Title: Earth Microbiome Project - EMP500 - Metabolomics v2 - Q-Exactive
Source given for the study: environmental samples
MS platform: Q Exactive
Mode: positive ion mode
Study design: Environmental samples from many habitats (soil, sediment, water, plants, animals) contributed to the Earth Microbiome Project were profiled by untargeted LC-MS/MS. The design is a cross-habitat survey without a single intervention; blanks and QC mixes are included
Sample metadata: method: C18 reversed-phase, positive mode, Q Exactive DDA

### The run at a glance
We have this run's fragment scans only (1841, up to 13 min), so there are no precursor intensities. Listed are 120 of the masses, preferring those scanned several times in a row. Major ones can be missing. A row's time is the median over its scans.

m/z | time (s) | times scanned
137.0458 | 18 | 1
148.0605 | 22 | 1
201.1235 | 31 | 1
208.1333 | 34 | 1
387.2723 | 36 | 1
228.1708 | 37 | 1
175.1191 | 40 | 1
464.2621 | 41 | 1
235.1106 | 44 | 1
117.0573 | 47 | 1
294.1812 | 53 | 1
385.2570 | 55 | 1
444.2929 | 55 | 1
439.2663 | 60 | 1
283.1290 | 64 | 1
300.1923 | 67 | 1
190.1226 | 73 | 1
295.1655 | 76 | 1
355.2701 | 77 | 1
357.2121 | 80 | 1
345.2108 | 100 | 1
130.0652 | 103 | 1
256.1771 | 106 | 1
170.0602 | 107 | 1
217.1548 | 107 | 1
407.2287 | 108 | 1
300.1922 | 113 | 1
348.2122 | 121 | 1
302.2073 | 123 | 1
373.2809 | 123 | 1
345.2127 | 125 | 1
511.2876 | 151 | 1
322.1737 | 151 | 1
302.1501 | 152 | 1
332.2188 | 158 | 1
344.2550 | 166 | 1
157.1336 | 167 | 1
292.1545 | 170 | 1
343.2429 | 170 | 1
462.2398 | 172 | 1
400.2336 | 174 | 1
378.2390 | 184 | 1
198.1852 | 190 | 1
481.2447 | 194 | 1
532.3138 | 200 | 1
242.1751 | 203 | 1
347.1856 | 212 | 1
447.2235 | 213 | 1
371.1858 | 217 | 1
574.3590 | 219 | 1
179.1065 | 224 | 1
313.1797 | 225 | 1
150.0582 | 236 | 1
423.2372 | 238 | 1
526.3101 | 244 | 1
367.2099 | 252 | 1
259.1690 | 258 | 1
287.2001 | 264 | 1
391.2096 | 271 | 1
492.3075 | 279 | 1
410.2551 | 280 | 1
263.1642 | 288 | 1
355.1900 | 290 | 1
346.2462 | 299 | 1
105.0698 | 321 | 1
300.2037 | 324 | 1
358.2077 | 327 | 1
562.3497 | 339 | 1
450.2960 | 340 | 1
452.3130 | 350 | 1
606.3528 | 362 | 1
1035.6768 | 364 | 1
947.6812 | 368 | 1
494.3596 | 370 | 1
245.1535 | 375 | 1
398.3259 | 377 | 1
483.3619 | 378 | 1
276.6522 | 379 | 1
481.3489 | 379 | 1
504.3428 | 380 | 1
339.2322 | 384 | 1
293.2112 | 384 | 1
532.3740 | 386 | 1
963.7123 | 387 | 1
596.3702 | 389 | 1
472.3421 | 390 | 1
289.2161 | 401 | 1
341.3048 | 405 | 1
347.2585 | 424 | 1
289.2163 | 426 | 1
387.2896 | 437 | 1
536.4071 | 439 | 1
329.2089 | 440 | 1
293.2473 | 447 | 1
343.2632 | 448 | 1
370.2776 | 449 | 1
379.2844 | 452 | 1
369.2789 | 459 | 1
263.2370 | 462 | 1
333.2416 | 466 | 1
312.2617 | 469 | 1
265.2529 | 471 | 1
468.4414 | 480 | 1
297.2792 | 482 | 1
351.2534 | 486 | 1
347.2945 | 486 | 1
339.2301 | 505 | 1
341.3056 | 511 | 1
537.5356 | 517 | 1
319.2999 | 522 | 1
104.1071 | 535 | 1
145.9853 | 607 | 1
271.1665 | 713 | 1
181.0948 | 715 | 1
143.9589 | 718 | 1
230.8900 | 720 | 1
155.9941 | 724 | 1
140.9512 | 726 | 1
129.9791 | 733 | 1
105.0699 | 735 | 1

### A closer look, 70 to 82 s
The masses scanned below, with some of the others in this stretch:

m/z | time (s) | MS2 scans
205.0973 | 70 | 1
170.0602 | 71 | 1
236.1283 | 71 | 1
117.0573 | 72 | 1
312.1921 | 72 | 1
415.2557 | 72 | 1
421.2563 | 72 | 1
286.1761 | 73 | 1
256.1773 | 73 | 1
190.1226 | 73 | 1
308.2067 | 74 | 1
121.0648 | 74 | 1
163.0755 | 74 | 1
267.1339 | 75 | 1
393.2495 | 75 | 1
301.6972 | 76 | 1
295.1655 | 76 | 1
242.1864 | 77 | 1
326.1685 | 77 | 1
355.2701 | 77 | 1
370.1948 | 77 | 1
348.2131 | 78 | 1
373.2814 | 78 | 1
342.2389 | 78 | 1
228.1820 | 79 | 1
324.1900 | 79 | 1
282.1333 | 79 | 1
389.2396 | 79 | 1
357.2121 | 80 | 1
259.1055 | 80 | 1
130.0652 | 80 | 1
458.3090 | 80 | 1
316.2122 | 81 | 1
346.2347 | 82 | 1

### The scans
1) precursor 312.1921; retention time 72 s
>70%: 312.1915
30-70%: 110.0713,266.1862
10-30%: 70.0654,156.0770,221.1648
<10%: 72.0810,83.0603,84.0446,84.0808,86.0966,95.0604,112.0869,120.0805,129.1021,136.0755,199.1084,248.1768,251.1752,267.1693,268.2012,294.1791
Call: Fragments: 266.1862 C14H24N3O2+, 110.0713 C5H8N3+, 70.0654 C4H8N+. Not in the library, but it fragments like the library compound (CCCCCCCCC(=O)NC(Cc1c[nH]cn1)C(=O)O) offset by +15.9949 = +O. So [M+H]+ of C15H25N3O4. Likely change: an extra oxygen (hydroxylated or oxidized form). Treat the relationship as a lead only.

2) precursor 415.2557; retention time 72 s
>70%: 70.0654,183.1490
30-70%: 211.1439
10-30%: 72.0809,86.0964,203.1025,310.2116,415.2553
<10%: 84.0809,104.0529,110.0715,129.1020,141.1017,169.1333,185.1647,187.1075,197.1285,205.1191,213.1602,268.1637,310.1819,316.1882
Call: Likely formula C19H34N4O6 ([M+H]+, ion C19H35N4O6+). Class: Polypeptides.
Ranked candidates for C19H34N4O6 [M+H]+: 12% CCC(C)C(NC(=O)C1CCCN1)C(=O)NC(C(=O)NC(CO)C(=O)O)C(C)C (in silico) | 5% CC(C)CC(NC(=O)C1CCCN1)C(=O)NC(C(=O)NC(CO)C(=O)O)C(C)C (in silico) | 83% not listed

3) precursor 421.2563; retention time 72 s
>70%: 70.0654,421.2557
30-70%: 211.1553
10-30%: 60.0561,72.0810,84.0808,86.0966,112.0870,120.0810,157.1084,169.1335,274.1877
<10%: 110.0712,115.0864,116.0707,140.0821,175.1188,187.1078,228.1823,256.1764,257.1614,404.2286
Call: Likely formula C20H32N6O4 ([M+H]+, ion C20H33N6O4+).
Ranked candidates for C20H32N6O4 [M+H]+: 49% Arg-Val-Phe, CC(C)C(NC(=O)C(N)CCCN=C(N)N)C(=O)NC(Cc1ccccc1)C(=O)O | 51% not listed

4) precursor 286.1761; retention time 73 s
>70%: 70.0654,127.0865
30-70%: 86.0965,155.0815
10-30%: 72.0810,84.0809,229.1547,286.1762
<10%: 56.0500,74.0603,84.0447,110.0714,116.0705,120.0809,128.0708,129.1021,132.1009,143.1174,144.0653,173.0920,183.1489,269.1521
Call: Likely formula C13H23N3O4 ([M+H]+, ion C13H24N3O4+).
Ranked candidates for C13H23N3O4 [M+H]+: 16% Gly-Pro-Ile, CCC(C)C(NC(=O)C1CCCN1C(=O)CN)C(=O)O | 10% Gly-Pro-Leu, CC(C)CC(NC(=O)C1CCCN1C(=O)CN)C(=O)O | 74% not listed

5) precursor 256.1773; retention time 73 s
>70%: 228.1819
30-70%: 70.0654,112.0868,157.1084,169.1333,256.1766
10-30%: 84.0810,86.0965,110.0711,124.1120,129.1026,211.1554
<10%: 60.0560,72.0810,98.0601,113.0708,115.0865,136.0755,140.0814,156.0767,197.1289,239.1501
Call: Losses from the precursor: CO to 228.1819, CH3NO to 211.1554. Ion formula probably C11H22N5O2+. Class: Carboxylic acids and derivatives.

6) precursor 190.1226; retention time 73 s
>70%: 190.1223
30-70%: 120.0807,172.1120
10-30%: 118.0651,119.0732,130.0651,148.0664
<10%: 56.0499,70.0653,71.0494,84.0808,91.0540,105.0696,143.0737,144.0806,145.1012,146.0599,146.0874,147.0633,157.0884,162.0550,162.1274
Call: The ion is C12H16NO+. May be an in-source fragment.

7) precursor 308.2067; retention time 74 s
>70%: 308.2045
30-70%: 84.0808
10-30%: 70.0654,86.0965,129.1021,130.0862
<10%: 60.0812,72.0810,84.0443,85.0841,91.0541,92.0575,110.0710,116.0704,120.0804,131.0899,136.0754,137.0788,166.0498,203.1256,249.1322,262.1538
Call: Low-mass fragments fit 130.0862 C6H12NO2+, 129.1021 C6H13N2O+, 86.0965 C5H12N+, 84.0808 C5H10N+, 70.0654 C4H8N+. Often a marker: 86.0965 (leucine or isoleucine immonium), 84.0808 (lysine or pipecolate immonium), 70.0654 (proline immonium); isomers are possible. Formula candidates: C14H30NO6+, score 0.41.

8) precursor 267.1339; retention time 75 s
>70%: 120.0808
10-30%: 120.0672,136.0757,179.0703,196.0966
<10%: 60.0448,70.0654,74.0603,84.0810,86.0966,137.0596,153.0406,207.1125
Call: [M+H]+ of C13H18N2O4; a weak lead is H-Thr-Phe-OH, CC(O)C(N)C(=O)NC(Cc1ccccc1)C(=O)O or something close to it.
Ranked candidates for C13H18N2O4 [M+H]+: 21% H-Thr-Phe-OH, CC(O)C(N)C(=O)NC(Cc1ccccc1)C(=O)O | 79% not listed

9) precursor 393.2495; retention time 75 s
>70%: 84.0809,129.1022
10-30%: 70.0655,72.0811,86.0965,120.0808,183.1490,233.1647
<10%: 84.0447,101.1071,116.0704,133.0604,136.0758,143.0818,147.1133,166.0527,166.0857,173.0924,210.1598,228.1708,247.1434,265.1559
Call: [M+H]+ of C20H32N4O4; probably Val-Lys-Phe, CC(C)C(N)C(=O)NC(CCCCN)C(=O)NC(Cc1ccccc1)C(=O)O or a near isomer. Class: Polypeptides.

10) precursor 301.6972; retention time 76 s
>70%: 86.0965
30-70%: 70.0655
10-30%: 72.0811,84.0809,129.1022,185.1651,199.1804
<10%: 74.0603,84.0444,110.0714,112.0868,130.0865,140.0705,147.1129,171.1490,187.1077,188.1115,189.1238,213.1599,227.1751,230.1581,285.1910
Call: Low-mass fragments fit 86.0965 C5H12N+, 84.0809 C5H10N+, 84.0444 C4H6NO+, 72.0811 C4H10N+, 70.0655 C4H8N+. Often a marker: 86.0965 (leucine or isoleucine immonium), 84.0809 (lysine or pipecolate immonium), 70.0655 (proline immonium); isomers are possible.

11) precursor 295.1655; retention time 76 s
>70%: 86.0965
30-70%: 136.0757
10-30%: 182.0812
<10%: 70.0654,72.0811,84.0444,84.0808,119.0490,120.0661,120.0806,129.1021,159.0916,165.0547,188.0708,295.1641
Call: H-Leu-Tyr-OH, CC(C)CC(N)C(=O)NC(Cc1ccc(O)cc1)C(=O)O or a close isomer (C15H22N2O4, [M+H]+). Class: Carboxylic acids and derivatives.
Ranked candidates for C15H22N2O4 [M+H]+: 46% H-Leu-Tyr-OH, CC(C)CC(N)C(=O)NC(Cc1ccc(O)cc1)C(=O)O | 7% Ile-Tyr, CCC(C)C(N)C(=O)NC(Cc1ccc(O)cc1)C(=O)O | 47% not listed

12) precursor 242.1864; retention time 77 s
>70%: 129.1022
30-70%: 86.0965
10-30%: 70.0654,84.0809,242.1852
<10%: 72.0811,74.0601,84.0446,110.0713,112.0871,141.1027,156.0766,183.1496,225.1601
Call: Fragments: 129.1022 C6H13N2O+, 86.0965 C5H12N+. The ion is C12H24N3O2+.
Ranked candidates: 6% isoleucyl-lysine, CCC(C)C(N)C(=O)NC(CCCCN)C(=O)O as [M+H-H2O]+ | 6% 3-(4-aminobutyl)-6-(2-methylpropyl)piperazine-2,5-dione, CC(C)CC1NC(=O)C(CCCCN)NC1=O as [M+H]+ | 88% not listed

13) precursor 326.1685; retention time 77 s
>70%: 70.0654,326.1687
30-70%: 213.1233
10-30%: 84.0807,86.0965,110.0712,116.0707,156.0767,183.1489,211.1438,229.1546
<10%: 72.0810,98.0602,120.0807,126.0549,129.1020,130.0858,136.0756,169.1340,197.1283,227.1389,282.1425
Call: Likely formula C13H25N3O5 ([M+Na]+, ion C13H25N3NaO5+).

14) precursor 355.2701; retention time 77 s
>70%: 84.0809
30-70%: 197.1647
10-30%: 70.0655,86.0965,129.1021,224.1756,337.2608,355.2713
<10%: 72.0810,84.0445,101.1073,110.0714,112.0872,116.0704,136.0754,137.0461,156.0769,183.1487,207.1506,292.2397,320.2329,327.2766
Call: Fragment formulas: 197.1647 C11H21N2O+, 86.0965 C5H12N+, 84.0809 C5H10N+. Likely formula C18H34N4O3 ([M+H]+, ion C18H35N4O3+).

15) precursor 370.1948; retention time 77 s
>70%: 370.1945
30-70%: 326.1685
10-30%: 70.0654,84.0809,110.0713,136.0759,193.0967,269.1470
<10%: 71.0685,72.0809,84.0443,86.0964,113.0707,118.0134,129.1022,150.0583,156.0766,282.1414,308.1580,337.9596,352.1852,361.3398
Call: Ion formula probably C15H29N3NaO6+. This ion alone may not settle the call.

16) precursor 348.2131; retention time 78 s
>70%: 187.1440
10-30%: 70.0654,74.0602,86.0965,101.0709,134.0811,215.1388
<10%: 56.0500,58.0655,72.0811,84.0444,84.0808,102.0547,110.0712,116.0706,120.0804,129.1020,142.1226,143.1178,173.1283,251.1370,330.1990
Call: Peaks explained: 187.1440 C9H19N2O2+, 134.0811 C5H12NO3+, 86.0965 C5H12N+. Likely formula C15H29N3O6 ([M+H]+, ion C15H30N3O6+).

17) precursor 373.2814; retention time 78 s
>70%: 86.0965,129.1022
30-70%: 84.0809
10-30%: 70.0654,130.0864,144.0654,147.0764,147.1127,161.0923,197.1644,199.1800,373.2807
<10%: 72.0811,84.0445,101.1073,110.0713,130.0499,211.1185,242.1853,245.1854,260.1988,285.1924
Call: Peaks explained: 147.1127 C6H15N2O2+, 129.1022 C6H13N2O+, 86.0965 C5H12N+, 84.0809 C5H10N+. [M+H]+ of C18H36N4O4; a weak lead is Lys-Ile-Leu, CCC(C)C(NC(=O)C(N)CCCCN)C(=O)NC(CC(C)C)C(=O)O or something close to it.

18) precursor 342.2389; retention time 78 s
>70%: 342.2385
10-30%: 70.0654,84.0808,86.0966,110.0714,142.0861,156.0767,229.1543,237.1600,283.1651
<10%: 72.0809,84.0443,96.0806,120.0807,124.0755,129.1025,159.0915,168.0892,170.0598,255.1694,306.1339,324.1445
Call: Losses from the precursor: C3H9N to 283.1651. Ion formula probably C17H32N3O4+.

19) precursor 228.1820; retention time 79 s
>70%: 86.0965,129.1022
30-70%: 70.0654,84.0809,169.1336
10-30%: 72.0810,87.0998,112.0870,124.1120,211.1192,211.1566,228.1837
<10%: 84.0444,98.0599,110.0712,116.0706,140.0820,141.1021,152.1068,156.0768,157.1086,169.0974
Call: Ion formula probably C10H22N5O+. This spectrum alone may not be enough to confirm it.
Ranked candidates for C10H21N5O [M+H]+: 11% N=C(N)NCCCCNC(=O)C1CCCN1 (in silico) | 89% not listed

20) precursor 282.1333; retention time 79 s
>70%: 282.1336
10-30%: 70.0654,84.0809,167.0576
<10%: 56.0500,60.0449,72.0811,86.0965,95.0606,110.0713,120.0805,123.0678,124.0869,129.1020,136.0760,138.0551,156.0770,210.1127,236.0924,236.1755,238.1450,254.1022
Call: Losses from the precursor: C2H4 to 254.1022, C2H6O to 236.0924, C6H10O4 to 136.0760, C6H10O5 to 120.0805. Ion formula probably C14H20NO5+. This scan alone may not settle the call.

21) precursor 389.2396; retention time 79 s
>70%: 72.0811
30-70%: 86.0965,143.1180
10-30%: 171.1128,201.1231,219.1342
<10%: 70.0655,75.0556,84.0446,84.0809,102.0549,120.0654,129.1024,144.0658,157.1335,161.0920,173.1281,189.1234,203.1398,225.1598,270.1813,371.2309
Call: Assigned ions: 143.1180 C7H15N2O+, 86.0965 C5H12N+, 72.0811 C4H10N+. Likely formula C17H32N4O6 ([M+H]+, ion C17H33N4O6+).
Ranked candidates for C17H32N4O6 [M+H]+: 13% CCC(C)C(NC(=O)CN)C(=O)NC(C(=O)NC(C(=O)O)C(C)O)C(C)C (in silico) | 87% not listed

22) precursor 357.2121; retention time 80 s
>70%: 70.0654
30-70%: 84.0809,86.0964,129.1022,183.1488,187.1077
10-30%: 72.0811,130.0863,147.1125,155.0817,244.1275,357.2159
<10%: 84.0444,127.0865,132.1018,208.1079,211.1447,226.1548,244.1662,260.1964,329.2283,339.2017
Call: Ion formula probably C16H29N4O5+.

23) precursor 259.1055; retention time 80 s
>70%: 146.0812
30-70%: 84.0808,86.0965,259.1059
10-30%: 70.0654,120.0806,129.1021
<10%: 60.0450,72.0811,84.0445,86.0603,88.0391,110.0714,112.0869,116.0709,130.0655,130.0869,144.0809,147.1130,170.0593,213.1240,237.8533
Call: Low-mass fragments fit 146.0812 C6H12NO3+, 129.1021 C6H13N2O+, 86.0965 C5H12N+, 84.0808 C5H10N+, 70.0654 C4H8N+. Often a marker: 86.0965 (leucine or isoleucine immonium), 84.0808 (lysine or pipecolate immonium), 70.0654 (proline immonium); isomers are possible.

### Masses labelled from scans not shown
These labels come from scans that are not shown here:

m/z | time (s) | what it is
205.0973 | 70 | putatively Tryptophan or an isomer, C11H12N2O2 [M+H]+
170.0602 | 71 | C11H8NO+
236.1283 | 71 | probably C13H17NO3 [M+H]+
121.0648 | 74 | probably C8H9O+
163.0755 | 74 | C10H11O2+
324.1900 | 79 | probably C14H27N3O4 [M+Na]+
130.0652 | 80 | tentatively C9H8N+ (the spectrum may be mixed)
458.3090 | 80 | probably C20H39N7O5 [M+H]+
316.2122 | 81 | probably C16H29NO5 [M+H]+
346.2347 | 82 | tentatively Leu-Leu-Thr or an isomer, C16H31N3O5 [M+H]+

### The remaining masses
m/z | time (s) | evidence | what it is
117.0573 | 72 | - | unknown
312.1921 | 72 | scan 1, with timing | probably [M+NH4]+ of the molecule that gives 295.1655 (H-Leu-Tyr-OH or an isomer)
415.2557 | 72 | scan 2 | probably C19H34N4O6 [M+H]+
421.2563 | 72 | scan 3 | probably C20H32N6O4 [M+H]+
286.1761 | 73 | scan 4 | probably C13H23N3O4 [M+H]+
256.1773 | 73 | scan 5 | tentatively C11H22N5O2+
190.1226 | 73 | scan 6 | C12H16NO+
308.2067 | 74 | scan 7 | unknown
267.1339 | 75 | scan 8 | tentatively H-Thr-Phe-OH or an isomer, C13H18N2O4 [M+H]+
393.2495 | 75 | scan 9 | likely Val-Lys-Phe or an isomer, C20H32N4O4 [M+H]+
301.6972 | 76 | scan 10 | unknown
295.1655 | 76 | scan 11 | H-Leu-Tyr-OH or an isomer, C15H22N2O4 [M+H]+
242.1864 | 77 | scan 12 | C12H24N3O2+
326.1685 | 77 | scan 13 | probably C13H25N3O5 [M+Na]+
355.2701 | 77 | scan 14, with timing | probably [M+H-H2O]+ of the molecule that gives 373.2814 (tentatively Lys-Ile-Leu or an isomer)
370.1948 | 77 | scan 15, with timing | probably [M+Na]+ of the molecule that gives 348.2131 (C15H29N3O6)
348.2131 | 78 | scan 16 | probably C15H29N3O6 [M+H]+
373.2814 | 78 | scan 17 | tentatively Lys-Ile-Leu or an isomer, C18H36N4O4 [M+H]+
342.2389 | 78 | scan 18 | tentatively C17H32N3O4+
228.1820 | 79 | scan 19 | tentatively C10H22N5O+
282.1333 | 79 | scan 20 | tentatively C14H20NO5+
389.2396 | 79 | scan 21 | probably C17H32N4O6 [M+H]+
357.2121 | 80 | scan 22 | tentatively C16H29N4O5+
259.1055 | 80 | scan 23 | unknown

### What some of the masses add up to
- At 76 s, 2 masses probably come from one molecule, H-Leu-Tyr-OH or an isomer (C15H22N2O4): 295.1655 [M+H]+ and 312.1921 [M+NH4]+.
- At 78 s, 2 masses probably come from one molecule, C15H29N3O6: 348.2131 [M+H]+ and 370.1948 [M+Na]+.
- At 78 s, 2 masses probably come from one molecule, tentatively Lys-Ile-Leu or an isomer (C18H36N4O4): 373.2814 [M+H]+ and 355.2701 [M+H-H2O]+.